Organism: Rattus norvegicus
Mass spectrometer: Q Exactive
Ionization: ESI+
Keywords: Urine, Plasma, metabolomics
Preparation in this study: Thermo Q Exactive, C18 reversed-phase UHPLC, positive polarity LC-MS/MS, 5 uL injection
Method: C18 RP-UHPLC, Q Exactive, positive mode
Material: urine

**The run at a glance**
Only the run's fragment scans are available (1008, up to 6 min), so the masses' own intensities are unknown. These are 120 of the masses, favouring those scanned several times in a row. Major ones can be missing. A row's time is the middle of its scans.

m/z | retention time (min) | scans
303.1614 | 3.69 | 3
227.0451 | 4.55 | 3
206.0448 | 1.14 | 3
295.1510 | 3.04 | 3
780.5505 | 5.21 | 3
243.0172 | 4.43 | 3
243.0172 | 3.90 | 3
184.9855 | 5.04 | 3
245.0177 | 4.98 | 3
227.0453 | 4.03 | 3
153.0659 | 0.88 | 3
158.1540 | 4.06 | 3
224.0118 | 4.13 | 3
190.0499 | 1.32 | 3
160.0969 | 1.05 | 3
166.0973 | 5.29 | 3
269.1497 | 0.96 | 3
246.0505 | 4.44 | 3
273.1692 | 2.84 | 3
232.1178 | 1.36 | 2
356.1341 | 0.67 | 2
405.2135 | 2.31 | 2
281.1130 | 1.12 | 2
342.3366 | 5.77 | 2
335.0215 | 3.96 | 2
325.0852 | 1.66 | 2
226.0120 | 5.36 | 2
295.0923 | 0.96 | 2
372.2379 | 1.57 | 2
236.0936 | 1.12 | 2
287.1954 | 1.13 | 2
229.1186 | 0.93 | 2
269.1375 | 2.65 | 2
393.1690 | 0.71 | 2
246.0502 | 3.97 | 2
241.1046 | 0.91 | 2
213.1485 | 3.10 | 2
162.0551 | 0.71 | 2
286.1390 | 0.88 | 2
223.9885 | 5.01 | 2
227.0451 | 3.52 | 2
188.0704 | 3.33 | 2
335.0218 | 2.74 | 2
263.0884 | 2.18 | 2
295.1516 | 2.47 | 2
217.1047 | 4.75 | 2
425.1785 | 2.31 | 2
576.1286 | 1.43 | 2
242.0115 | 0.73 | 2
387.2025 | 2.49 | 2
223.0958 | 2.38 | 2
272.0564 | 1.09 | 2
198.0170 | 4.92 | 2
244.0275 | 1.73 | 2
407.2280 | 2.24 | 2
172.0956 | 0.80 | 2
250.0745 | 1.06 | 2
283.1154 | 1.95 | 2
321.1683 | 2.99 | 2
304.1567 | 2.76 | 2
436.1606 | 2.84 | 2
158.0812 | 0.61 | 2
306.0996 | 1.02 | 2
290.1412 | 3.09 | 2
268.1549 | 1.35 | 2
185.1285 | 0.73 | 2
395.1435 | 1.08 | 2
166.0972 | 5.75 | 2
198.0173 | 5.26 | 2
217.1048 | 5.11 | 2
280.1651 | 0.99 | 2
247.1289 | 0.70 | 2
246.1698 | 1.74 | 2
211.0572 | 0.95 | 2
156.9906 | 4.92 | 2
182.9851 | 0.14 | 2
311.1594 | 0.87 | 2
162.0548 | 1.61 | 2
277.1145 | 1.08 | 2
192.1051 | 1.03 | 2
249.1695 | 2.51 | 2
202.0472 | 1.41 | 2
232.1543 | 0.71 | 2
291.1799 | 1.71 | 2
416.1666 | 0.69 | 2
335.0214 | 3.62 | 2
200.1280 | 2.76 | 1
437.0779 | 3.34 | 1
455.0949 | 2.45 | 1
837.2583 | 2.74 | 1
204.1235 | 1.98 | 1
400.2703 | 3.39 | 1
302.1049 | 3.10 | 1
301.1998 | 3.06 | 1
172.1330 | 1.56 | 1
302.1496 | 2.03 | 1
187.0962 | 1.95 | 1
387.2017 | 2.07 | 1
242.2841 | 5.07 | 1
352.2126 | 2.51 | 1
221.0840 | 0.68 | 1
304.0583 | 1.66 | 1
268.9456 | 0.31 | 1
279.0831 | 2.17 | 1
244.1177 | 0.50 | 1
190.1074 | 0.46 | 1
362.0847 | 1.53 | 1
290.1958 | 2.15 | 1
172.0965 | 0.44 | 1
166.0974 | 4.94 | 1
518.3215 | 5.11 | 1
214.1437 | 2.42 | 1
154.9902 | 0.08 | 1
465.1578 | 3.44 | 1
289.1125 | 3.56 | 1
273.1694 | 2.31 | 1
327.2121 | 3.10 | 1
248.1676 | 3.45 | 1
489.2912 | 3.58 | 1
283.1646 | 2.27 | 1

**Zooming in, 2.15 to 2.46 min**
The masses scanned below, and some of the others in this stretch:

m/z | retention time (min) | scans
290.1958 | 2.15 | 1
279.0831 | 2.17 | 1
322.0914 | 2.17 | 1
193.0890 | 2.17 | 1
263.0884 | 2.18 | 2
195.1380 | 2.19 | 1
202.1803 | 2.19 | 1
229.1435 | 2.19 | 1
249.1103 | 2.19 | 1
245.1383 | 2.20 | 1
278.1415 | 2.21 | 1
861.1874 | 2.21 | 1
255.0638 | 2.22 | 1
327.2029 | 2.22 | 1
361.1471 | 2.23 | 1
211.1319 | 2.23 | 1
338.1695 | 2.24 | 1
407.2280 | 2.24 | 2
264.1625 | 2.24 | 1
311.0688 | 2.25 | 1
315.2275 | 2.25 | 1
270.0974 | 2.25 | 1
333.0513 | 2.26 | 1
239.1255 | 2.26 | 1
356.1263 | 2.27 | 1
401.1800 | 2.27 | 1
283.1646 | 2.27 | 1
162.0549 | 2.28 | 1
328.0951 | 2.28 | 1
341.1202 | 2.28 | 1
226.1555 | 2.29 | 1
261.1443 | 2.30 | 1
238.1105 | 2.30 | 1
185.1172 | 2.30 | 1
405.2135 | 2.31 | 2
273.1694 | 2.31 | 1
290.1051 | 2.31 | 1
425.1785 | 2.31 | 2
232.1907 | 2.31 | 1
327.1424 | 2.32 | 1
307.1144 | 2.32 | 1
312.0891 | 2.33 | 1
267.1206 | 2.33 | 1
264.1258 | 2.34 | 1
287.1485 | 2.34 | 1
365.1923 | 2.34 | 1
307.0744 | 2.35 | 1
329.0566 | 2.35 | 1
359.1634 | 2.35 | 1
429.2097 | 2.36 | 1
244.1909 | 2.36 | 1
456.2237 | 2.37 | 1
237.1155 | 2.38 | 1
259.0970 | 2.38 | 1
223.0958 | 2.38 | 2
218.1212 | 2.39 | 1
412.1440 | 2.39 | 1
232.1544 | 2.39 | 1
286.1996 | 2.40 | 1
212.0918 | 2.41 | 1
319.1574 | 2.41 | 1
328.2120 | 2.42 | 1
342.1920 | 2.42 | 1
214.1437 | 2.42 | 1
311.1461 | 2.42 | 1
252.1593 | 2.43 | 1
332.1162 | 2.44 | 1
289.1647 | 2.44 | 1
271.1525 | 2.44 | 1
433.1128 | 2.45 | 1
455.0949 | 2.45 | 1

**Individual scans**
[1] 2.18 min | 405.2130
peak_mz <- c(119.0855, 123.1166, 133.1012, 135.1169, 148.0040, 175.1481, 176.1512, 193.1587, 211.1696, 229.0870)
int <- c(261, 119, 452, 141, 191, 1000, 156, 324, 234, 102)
C19H33O9+; most likely C19H32O9 as [M+H]+. No structure assigned. (p = 0.84).
Fragment ions: m/z 211.1696 C13H23O2+ | m/z 193.1587 C13H21O+ | m/z 175.1481 C13H19+ | m/z 135.1169 C10H15+ | m/z 133.1012 C10H13+ | m/z 123.1166 C9H15+ | m/z 119.0855 C9H11+

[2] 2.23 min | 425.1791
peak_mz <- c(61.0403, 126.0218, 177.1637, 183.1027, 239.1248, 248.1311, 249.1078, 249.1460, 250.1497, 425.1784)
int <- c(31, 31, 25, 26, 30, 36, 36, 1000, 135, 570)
C19H30NaO9+; most likely C19H30O9 as [M+Na]+. No structure assigned. (p = 0.92).
Fragment ions: m/z 425.1784 C19H30NaO9+ (precursor) | m/z 249.1460 C13H22NaO3+

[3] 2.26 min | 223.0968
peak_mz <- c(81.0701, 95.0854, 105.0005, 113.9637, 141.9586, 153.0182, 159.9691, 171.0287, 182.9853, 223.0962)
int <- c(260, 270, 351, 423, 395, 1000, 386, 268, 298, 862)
Best ion formula, uncertain: C12H15O4+. This ion alone may not settle the call.

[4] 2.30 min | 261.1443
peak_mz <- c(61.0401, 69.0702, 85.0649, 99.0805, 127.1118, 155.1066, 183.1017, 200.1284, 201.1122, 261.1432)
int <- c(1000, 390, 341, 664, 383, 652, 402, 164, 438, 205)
C11H21N2O5+; most likely C11H20N2O5 as [M+H]+. No structure assigned. (p = 0.95).
Fragment ions: m/z 261.1432 C11H21N2O5+ (precursor) | m/z 201.1122 C10H17O4+ (loss of CH4N2O) | m/z 200.1284 C10H18NO3+ (loss of CH3NO2) | m/z 183.1017 C10H15O3+ (loss of CH6N2O2) | m/z 155.1066 C9H15O2+ | m/z 127.1118 C8H15O+ | m/z 99.0805 C6H11O+ | m/z 85.0649 C5H9O+ | m/z 69.0702 C5H9+

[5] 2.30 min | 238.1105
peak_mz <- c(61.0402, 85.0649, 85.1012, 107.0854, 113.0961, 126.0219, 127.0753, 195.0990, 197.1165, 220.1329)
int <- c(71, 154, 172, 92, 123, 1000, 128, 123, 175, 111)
C9H20NO4S+; most likely C9H19NO4S as [M+H]+. No structure assigned. (p = 0.96). Likely class: Fatty Acyls.
Ranked candidates for C9H19NO4S [M+H]+: Tau-C7:0, CCCCCCC(=O)NCCS(=O)(=O)O (in silico) 0.12 | other 0.88
Fragment ions: m/z 127.0753 C7H11O2+ | m/z 126.0219 C2H8NO3S+ | m/z 113.0961 C7H13O+ | m/z 107.0854 C8H11+ | m/z 85.1012 C6H13+ | m/z 85.0649 C5H9O+

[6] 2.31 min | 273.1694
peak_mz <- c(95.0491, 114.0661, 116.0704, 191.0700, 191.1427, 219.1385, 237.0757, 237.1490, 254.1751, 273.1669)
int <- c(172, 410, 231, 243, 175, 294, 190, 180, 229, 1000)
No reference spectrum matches. No confident formula. Precursor loses 2 H2O to 237.1490, 3 H2O to 219.1385. Fragments with one fitting formula: 114.0661 C4H8N3O+, 95.0491 C6H7O+.

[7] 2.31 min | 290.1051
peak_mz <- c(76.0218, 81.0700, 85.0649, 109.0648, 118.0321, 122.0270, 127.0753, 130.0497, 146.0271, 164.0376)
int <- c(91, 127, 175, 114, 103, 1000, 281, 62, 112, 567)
C12H20NO5S+; most likely C12H19NO5S as [M+H]+. No structure assigned. (p = 0.98). Likely class: Carboxylic acids and derivatives.
Fragment ions: m/z 164.0376 C5H10NO3S+ | m/z 146.0271 C5H8NO2S+ | m/z 130.0497 C5H8NO3+ | m/z 127.0753 C7H11O2+ | m/z 122.0270 C3H8NO2S+ | m/z 118.0321 C4H8NOS+ | m/z 109.0648 C7H9O+ | m/z 85.0649 C5H9O+ | m/z 81.0700 C6H9+ | m/z 76.0218 C2H6NS+

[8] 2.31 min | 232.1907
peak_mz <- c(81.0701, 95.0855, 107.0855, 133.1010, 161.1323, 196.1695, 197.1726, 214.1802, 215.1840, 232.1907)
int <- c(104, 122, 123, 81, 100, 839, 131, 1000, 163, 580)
Ion formula C12H26NO3+; adduct and structure open. (p = 0.99).
Fragment ions: m/z 232.1907 C12H26NO3+ (precursor) | m/z 214.1802 C12H24NO2+ (loss of H2O) | m/z 196.1695 C12H22NO+ (loss of 2 H2O) | m/z 161.1323 C12H17+ | m/z 133.1010 C10H13+ | m/z 107.0855 C8H11+ | m/z 95.0855 C7H11+ | m/z 81.0701 C6H9+

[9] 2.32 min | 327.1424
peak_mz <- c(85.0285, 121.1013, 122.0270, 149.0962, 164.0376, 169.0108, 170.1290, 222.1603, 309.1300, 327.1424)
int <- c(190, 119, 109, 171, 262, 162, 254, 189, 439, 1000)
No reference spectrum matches. Formula candidates: C12H19N6O5+, score 0.35. Fragments with one fitting formula: 170.1290 C8H16N3O+, 149.0962 C10H13O+, 121.1013 C9H13+, 85.0285 C4H5O2+.

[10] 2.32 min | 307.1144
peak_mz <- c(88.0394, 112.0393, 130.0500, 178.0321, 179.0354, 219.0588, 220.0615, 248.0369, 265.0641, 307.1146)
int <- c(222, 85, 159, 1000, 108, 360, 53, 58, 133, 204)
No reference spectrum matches. No confident formula. Fragments with one fitting formula: 130.0500 C5H8NO3+, 112.0393 C5H6NO2+, 88.0394 C3H6NO2+.

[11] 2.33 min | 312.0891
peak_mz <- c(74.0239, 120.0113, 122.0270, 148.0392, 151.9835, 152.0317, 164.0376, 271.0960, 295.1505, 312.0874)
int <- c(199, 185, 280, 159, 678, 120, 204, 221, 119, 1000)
C12H19NNaO5S+; most likely C12H19NO5S as [M+Na]+. No structure assigned. This ion alone may not settle the call. (p = 0.77).
Fragment ions: m/z 312.0874 C12H19NNaO5S+ (precursor) | m/z 164.0376 C5H10NO3S+ | m/z 152.0317 C5H7NNaO3+ | m/z 148.0392 C8H6NO2+ | m/z 122.0270 C3H8NO2S+ | m/z 120.0113 C3H6NO2S+ | m/z 74.0239 C2H4NO2+

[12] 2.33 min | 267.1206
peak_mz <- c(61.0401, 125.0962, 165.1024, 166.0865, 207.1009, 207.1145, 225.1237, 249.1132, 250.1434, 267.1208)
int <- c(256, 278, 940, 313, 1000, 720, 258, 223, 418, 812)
Best ion formula, uncertain: C12H20NaO5+. The call may need more than this one scan. Some main peaks are unassigned, so the spectrum may be mixed.

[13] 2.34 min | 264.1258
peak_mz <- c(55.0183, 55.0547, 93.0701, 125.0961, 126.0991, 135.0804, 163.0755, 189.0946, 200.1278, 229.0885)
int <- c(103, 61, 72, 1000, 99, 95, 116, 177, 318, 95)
Best ion formula, uncertain: C11H22NO4S+. A better scan would help confirm this. (p = 0.72).
Fragment ions: m/z 229.0885 C11H17O3S+ (loss of H2O + NH3) | m/z 200.1278 C10H18NO3+ (loss of CH4OS) | m/z 189.0946 C9H17O2S+ (loss of C2H5NO2) | m/z 163.0755 C10H11O2+ | m/z 135.0804 C9H11O+ | m/z 125.0961 C8H13O+ | m/z 93.0701 C7H9+ | m/z 55.0547 C4H7+ | m/z 55.0183 C3H3O+

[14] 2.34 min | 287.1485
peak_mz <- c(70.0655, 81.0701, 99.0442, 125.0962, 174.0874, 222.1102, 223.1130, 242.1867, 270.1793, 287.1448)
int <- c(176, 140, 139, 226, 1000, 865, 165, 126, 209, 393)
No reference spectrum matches. No confident formula. Precursor loses C6H10O5 to 125.0962. Fragments with one fitting formula: 125.0962 C8H13O+, 99.0442 C5H7O2+, 81.0701 C6H9+, 70.0655 C4H8N+. Often a marker: 70.0655 (proline immonium); isomers are possible.

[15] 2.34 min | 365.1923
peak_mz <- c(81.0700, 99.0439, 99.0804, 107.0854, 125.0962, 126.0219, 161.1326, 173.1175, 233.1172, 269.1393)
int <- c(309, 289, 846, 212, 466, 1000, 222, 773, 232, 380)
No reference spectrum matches. No confident formula. Fragments with one fitting formula: 173.1175 C9H17O3+, 161.1326 C12H17+, 125.0962 C8H13O+, 107.0854 C8H11+, 99.0804 C6H11O+, 99.0439 C5H7O2+, 81.0700 C6H9+.

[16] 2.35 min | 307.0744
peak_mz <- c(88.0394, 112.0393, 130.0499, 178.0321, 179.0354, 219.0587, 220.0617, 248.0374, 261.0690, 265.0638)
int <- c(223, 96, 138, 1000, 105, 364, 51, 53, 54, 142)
C14H15N2O4S+; most likely C14H14N2O4S as [M+H]+. No structure assigned. (p = 0.93). Likely class: Carboxylic acids and derivatives.
Fragment ions: m/z 265.0638 C12H13N2O3S+ (loss of C2H2O) | m/z 261.0690 C13H13N2O2S+ (loss of CH2O2) | m/z 248.0374 C12H10NO3S+ (loss of C2H5NO) | m/z 219.0587 C11H11N2OS+ (loss of C3H4O3) | m/z 178.0321 C9H8NOS+ | m/z 130.0499 C5H8NO3+ | m/z 112.0393 C5H6NO2+ | m/z 88.0394 C3H6NO2+

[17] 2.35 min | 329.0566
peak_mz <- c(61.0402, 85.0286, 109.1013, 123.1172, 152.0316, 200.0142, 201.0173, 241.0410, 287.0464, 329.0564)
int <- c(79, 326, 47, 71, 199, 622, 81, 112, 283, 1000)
Appears at about the same time as scan 16, and the two masses fit one molecule, C14H14N2O4S, as [M+H]+ there and [M+Na]+ here. The ion is then C14H14N2NaO4S+.
Fragment ions: m/z 329.0564 C14H14N2NaO4S+ (precursor) | m/z 287.0464 C12H12N2NaO3S+ (loss of C2H2O) | m/z 241.0410 C11H10N2NaOS+ (loss of C3H4O3) | m/z 200.0142 C9H7NNaOS+ | m/z 152.0316 C5H7NNaO3+ | m/z 85.0286 C4H5O2+

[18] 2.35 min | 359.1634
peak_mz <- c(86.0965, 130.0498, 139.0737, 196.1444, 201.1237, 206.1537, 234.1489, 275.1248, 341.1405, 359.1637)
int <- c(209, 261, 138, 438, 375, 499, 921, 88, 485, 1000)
Best ion formula, uncertain: C16H27N2O5S+. (p = 0.51).
Fragment ions: m/z 359.1637 C16H27N2O5S+ (precursor) | m/z 234.1489 C14H20NO2+ | m/z 206.1537 C13H20NO+ | m/z 201.1237 C9H17N2O3+ | m/z 130.0498 C5H8NO3+ | m/z 86.0965 C5H12N+

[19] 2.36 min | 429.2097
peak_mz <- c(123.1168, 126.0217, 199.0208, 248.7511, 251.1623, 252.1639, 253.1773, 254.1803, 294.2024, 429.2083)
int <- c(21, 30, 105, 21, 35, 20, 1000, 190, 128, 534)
C19H34NaO9+; most likely C19H34O9 as [M+Na]+. No structure assigned. This ion alone may not settle the call. (p = 0.90).
Fragment ions: m/z 429.2083 C19H34NaO9+ (precursor) | m/z 253.1773 C13H26NaO3+ | m/z 199.0208 C6H8NaO6+

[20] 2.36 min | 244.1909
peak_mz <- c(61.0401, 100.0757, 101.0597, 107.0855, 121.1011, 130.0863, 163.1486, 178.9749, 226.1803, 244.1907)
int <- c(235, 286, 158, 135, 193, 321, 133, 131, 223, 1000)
C13H26NO3+; most likely C13H25NO3 as [M+H]+. No structure assigned. (p = 0.84).
Fragment ions: m/z 244.1907 C13H26NO3+ (precursor) | m/z 226.1803 C13H24NO2+ (loss of H2O) | m/z 163.1486 C12H19+ | m/z 130.0863 C6H12NO2+ | m/z 121.1011 C9H13+ | m/z 107.0855 C8H11+ | m/z 101.0597 C5H9O2+ | m/z 100.0757 C5H10NO+

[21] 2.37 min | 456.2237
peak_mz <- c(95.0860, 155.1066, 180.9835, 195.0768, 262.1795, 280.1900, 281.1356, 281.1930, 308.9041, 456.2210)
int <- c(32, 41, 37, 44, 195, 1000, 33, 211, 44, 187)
Best ion formula, uncertain: C22H34NO9+. (p = 0.83).
Fragment ions: m/z 456.2210 C22H34NO9+ (precursor) | m/z 280.1900 C16H26NO3+ | m/z 262.1795 C16H24NO2+ | m/z 155.1066 C9H15O2+

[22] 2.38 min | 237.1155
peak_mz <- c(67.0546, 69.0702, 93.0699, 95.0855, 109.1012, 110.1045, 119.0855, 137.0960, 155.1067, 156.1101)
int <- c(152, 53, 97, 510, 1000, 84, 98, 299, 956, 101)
Ion formula C10H21O4S+; adduct and structure open. (p = 0.93). Likely class: Hydroxy acids and derivatives.
Fragment ions: m/z 155.1067 C9H15O2+ | m/z 137.0960 C9H13O+ | m/z 119.0855 C9H11+ | m/z 109.1012 C8H13+ | m/z 95.0855 C7H11+ | m/z 93.0699 C7H9+ | m/z 69.0702 C5H9+ | m/z 67.0546 C5H7+

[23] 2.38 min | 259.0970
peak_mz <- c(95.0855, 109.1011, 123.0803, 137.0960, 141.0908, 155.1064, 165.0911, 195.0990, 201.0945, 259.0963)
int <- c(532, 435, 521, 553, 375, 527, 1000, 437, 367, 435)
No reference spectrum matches. No confident formula. Fragments with one fitting formula: 137.0960 C9H13O+, 123.0803 C8H11O+, 95.0855 C7H11+.

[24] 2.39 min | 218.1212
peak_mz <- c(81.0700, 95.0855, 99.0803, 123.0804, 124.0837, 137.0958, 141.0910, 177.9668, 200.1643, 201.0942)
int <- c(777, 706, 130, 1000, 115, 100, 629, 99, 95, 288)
Best ion formula, uncertain: C10H20NO2S+. (p = 0.68).
Fragment ions: m/z 201.0942 C10H17O2S+ (loss of NH3) | m/z 141.0910 C8H13O2+ (loss of C2H7NS) | m/z 137.0958 C9H13O+ | m/z 123.0804 C8H11O+ | m/z 99.0803 C6H11O+ | m/z 95.0855 C7H11+ | m/z 81.0700 C6H9+

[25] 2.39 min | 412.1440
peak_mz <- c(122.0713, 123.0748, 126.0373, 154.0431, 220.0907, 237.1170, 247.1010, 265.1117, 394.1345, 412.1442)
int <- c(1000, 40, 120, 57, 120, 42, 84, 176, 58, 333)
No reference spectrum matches. Formula candidates: C20H22N5O3S+, score 0.72. Top candidate: [M+H]+ of C20H21N5O3S. Under C20H22N5O3S+: peaks explained: 394.1345 C20H20N5O2S+, 265.1117 C12H17N4OS+, 247.1010 C12H15N4S+, 237.1170 C11H17N4S+, 220.0907 C11H14N3S+, 154.0431 C6H8N3S+, 126.0373 C6H8NS+, 122.0713 C6H8N3+.

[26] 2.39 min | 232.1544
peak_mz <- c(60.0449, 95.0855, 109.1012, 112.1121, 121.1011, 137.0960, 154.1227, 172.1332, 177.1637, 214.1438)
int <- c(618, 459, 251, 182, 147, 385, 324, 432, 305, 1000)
Ion formula C11H22NO4+; adduct and structure open. (p = 1.00).
Fragment ions: m/z 214.1438 C11H20NO3+ (loss of H2O) | m/z 172.1332 C9H18NO2+ (loss of C2H4O2) | m/z 154.1227 C9H16NO+ (loss of C2H6O3) | m/z 137.0960 C9H13O+ | m/z 121.1011 C9H13+ | m/z 112.1121 C7H14N+ | m/z 109.1012 C8H13+ | m/z 95.0855 C7H11+ | m/z 60.0449 C2H6NO+

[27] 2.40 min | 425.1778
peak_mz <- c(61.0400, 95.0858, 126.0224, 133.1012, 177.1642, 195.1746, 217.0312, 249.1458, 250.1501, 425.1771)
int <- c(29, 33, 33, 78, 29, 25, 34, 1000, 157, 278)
C19H30NaO9+; most likely C19H30O9 as [M+Na]+. No structure assigned. (p = 0.93).
Fragment ions: m/z 425.1771 C19H30NaO9+ (precursor) | m/z 249.1458 C13H22NaO3+ | m/z 133.1012 C10H13+

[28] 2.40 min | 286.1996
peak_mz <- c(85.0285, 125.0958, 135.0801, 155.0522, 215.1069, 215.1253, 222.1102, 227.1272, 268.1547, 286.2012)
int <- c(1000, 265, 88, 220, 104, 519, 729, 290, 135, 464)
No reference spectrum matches. No confident formula. Precursor loses C3H9N to 227.1272. Fragments with one fitting formula: 85.0285 C4H5O2+.

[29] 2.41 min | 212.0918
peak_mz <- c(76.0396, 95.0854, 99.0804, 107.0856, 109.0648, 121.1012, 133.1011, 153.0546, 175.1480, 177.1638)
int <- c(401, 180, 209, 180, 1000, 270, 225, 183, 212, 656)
C10H14NO4+; most likely C10H13NO4 as [M+H]+. No structure assigned. (p = 0.85). Likely class: Carboxylic acids and derivatives.
Fragment ions: m/z 153.0546 C8H9O3+ (loss of C2H5NO) | m/z 121.1012 C9H13+ (loss of CHNO4) | m/z 109.0648 C7H9O+ | m/z 107.0856 C8H11+ | m/z 99.0804 C6H11O+ | m/z 95.0854 C7H11+ | m/z 76.0396 C2H6NO2+

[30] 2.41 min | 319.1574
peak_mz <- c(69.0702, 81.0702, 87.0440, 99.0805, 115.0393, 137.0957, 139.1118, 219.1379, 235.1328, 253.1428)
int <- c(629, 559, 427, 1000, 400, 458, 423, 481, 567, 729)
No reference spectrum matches. Formula candidates: C15H27O5S+, score 0.75. Top candidate: [M+H]+ of C15H26O5S. Under C15H27O5S+: peaks explained: 253.1428 C14H21O4+, 235.1328 C14H19O3+, 219.1379 C14H19O2+, 139.1118 C9H15O+, 137.0957 C9H13O+, 115.0393 C5H7O3+, 99.0805 C6H11O+, 87.0440 C4H7O2+, 81.0702 C6H9+, 69.0702 C5H9+.

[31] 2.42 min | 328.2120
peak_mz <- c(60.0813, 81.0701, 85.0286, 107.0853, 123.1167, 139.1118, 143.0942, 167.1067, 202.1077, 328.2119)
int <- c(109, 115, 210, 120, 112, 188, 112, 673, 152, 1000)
Ion formula C17H30NO5+; adduct and structure open. (p = 0.96). Likely class: Fatty Acyls.
Fragment ions: m/z 328.2119 C17H30NO5+ (precursor) | m/z 202.1077 C9H16NO4+ | m/z 167.1067 C10H15O2+ | m/z 139.1118 C9H15O+ | m/z 123.1167 C9H15+ | m/z 107.0853 C8H11+ | m/z 85.0286 C4H5O2+ | m/z 81.0701 C6H9+ | m/z 60.0813 C3H10N+

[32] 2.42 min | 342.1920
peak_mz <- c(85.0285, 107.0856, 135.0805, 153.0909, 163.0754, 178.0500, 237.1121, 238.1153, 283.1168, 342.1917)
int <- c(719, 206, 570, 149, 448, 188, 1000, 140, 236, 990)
[M+H]+ of CAR 10:3;O2, C17H27NO6 (rule-based lipid annotation).
Fragment ions: m/z 342.1917 C17H28NO6+ (precursor) | m/z 283.1168 C14H19O6+ (loss of C3H9N) | m/z 237.1121 C13H17O4+ | m/z 178.0500 C9H8NO3+ | m/z 163.0754 C10H11O2+ | m/z 153.0909 C9H13O2+ | m/z 135.0805 C9H11O+ | m/z 107.0856 C8H11+ | m/z 85.0285 C4H5O2+

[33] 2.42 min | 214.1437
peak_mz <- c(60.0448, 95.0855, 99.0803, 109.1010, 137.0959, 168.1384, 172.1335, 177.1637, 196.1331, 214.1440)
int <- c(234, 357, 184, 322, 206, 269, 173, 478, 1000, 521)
Ion formula C11H20NO3+; adduct and structure open. (p = 0.98).
Fragment ions: m/z 214.1440 C11H20NO3+ (precursor) | m/z 196.1331 C11H18NO2+ (loss of H2O) | m/z 172.1335 C9H18NO2+ (loss of C2H2O) | m/z 168.1384 C10H18NO+ (loss of CH2O2) | m/z 137.0959 C9H13O+ (loss of C2H7NO2) | m/z 109.1010 C8H13+ | m/z 99.0803 C6H11O+ | m/z 95.0855 C7H11+ | m/z 60.0448 C2H6NO+

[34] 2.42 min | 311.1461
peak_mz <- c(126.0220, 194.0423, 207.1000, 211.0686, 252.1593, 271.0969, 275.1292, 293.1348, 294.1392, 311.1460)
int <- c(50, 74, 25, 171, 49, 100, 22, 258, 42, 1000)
C14H24NaO6+; most likely C14H24O6 as [M+Na]+. No structure assigned.

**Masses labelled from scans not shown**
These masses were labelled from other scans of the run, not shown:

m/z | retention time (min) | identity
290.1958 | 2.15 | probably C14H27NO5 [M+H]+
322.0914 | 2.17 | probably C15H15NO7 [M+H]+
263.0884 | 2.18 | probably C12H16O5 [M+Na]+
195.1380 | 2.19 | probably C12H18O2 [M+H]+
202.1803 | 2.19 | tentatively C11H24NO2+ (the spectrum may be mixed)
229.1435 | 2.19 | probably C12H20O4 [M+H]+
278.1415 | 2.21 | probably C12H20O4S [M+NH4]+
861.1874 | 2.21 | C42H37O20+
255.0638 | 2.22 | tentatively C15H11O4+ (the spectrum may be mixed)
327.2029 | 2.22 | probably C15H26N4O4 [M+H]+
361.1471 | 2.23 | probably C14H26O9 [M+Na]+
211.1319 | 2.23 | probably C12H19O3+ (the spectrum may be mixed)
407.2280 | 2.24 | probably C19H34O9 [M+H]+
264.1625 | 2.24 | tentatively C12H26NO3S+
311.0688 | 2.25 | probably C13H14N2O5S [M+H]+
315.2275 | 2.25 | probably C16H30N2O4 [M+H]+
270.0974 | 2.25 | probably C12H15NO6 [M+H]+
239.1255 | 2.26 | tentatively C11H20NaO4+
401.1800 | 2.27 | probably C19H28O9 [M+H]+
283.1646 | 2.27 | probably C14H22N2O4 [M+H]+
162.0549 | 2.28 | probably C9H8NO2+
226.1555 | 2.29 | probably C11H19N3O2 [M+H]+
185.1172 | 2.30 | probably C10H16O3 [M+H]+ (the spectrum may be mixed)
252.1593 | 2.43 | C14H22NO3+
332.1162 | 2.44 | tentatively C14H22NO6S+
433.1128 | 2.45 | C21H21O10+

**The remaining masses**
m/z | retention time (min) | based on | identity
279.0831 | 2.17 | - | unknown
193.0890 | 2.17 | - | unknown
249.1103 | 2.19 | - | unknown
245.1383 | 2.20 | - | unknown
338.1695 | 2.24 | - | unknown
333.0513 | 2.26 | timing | probably [M+Na]+ of the molecule that gives 311.0688 (C13H14N2O5S)
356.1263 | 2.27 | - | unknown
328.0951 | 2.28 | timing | probably [M+NH4]+ of the molecule that gives 311.0688 (C13H14N2O5S)
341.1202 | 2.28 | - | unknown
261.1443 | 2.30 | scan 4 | probably C11H20N2O5 [M+H]+
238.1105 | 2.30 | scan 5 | probably C9H19NO4S [M+H]+
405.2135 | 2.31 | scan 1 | probably C19H32O9 [M+H]+
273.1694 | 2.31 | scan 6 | unknown
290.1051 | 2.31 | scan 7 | probably C12H19NO5S [M+H]+
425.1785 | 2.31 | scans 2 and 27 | probably C19H30O9 [M+Na]+
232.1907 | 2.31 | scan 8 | C12H26NO3+
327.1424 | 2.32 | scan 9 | unknown
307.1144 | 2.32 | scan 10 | unknown
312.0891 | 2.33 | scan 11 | probably C12H19NO5S [M+Na]+
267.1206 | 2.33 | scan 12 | tentatively C12H20NaO5+ (the spectrum may be mixed)
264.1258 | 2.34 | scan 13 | tentatively C11H22NO4S+
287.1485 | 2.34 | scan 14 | unknown
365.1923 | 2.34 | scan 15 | unknown
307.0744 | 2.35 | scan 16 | probably C14H14N2O4S [M+H]+
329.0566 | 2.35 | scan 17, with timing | probably [M+Na]+ of the molecule that gives 307.0744 (C14H14N2O4S)
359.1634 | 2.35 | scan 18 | tentatively C16H27N2O5S+
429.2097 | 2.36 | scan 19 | probably C19H34O9 [M+Na]+
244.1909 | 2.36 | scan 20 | probably C13H25NO3 [M+H]+
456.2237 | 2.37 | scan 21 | tentatively C22H34NO9+
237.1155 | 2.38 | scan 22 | C10H21O4S+
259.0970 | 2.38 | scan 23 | unknown
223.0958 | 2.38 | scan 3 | tentatively C12H15O4+
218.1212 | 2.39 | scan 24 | tentatively C10H20NO2S+
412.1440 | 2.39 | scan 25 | unknown
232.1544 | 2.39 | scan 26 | C11H22NO4+
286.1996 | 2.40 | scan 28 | unknown
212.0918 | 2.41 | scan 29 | probably C10H13NO4 [M+H]+
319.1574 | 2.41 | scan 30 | unknown
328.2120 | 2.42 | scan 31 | C17H30NO5+
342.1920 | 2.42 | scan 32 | CAR 10:3;O2, C17H27NO6 [M+H]+
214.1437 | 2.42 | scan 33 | C11H20NO3+
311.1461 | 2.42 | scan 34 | probably C14H24O6 [M+Na]+
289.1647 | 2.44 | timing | probably [M+H]+ of the molecule that gives 311.1461 (C14H24O6)
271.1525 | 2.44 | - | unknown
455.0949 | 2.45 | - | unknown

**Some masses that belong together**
- At 2.25 min, 3 masses probably come from one molecule, C13H14N2O5S: 311.0688 [M+H]+, 333.0513 [M+Na]+ and 328.0951 [M+NH4]+.
- At 2.35 min, 2 masses probably come from one molecule, C14H14N2O4S: 307.0744 [M+H]+ and 329.0566 [M+Na]+.
- At 2.42 min, 2 masses probably come from one molecule, C14H24O6: 311.1461 [M+Na]+ and 289.1647 [M+H]+.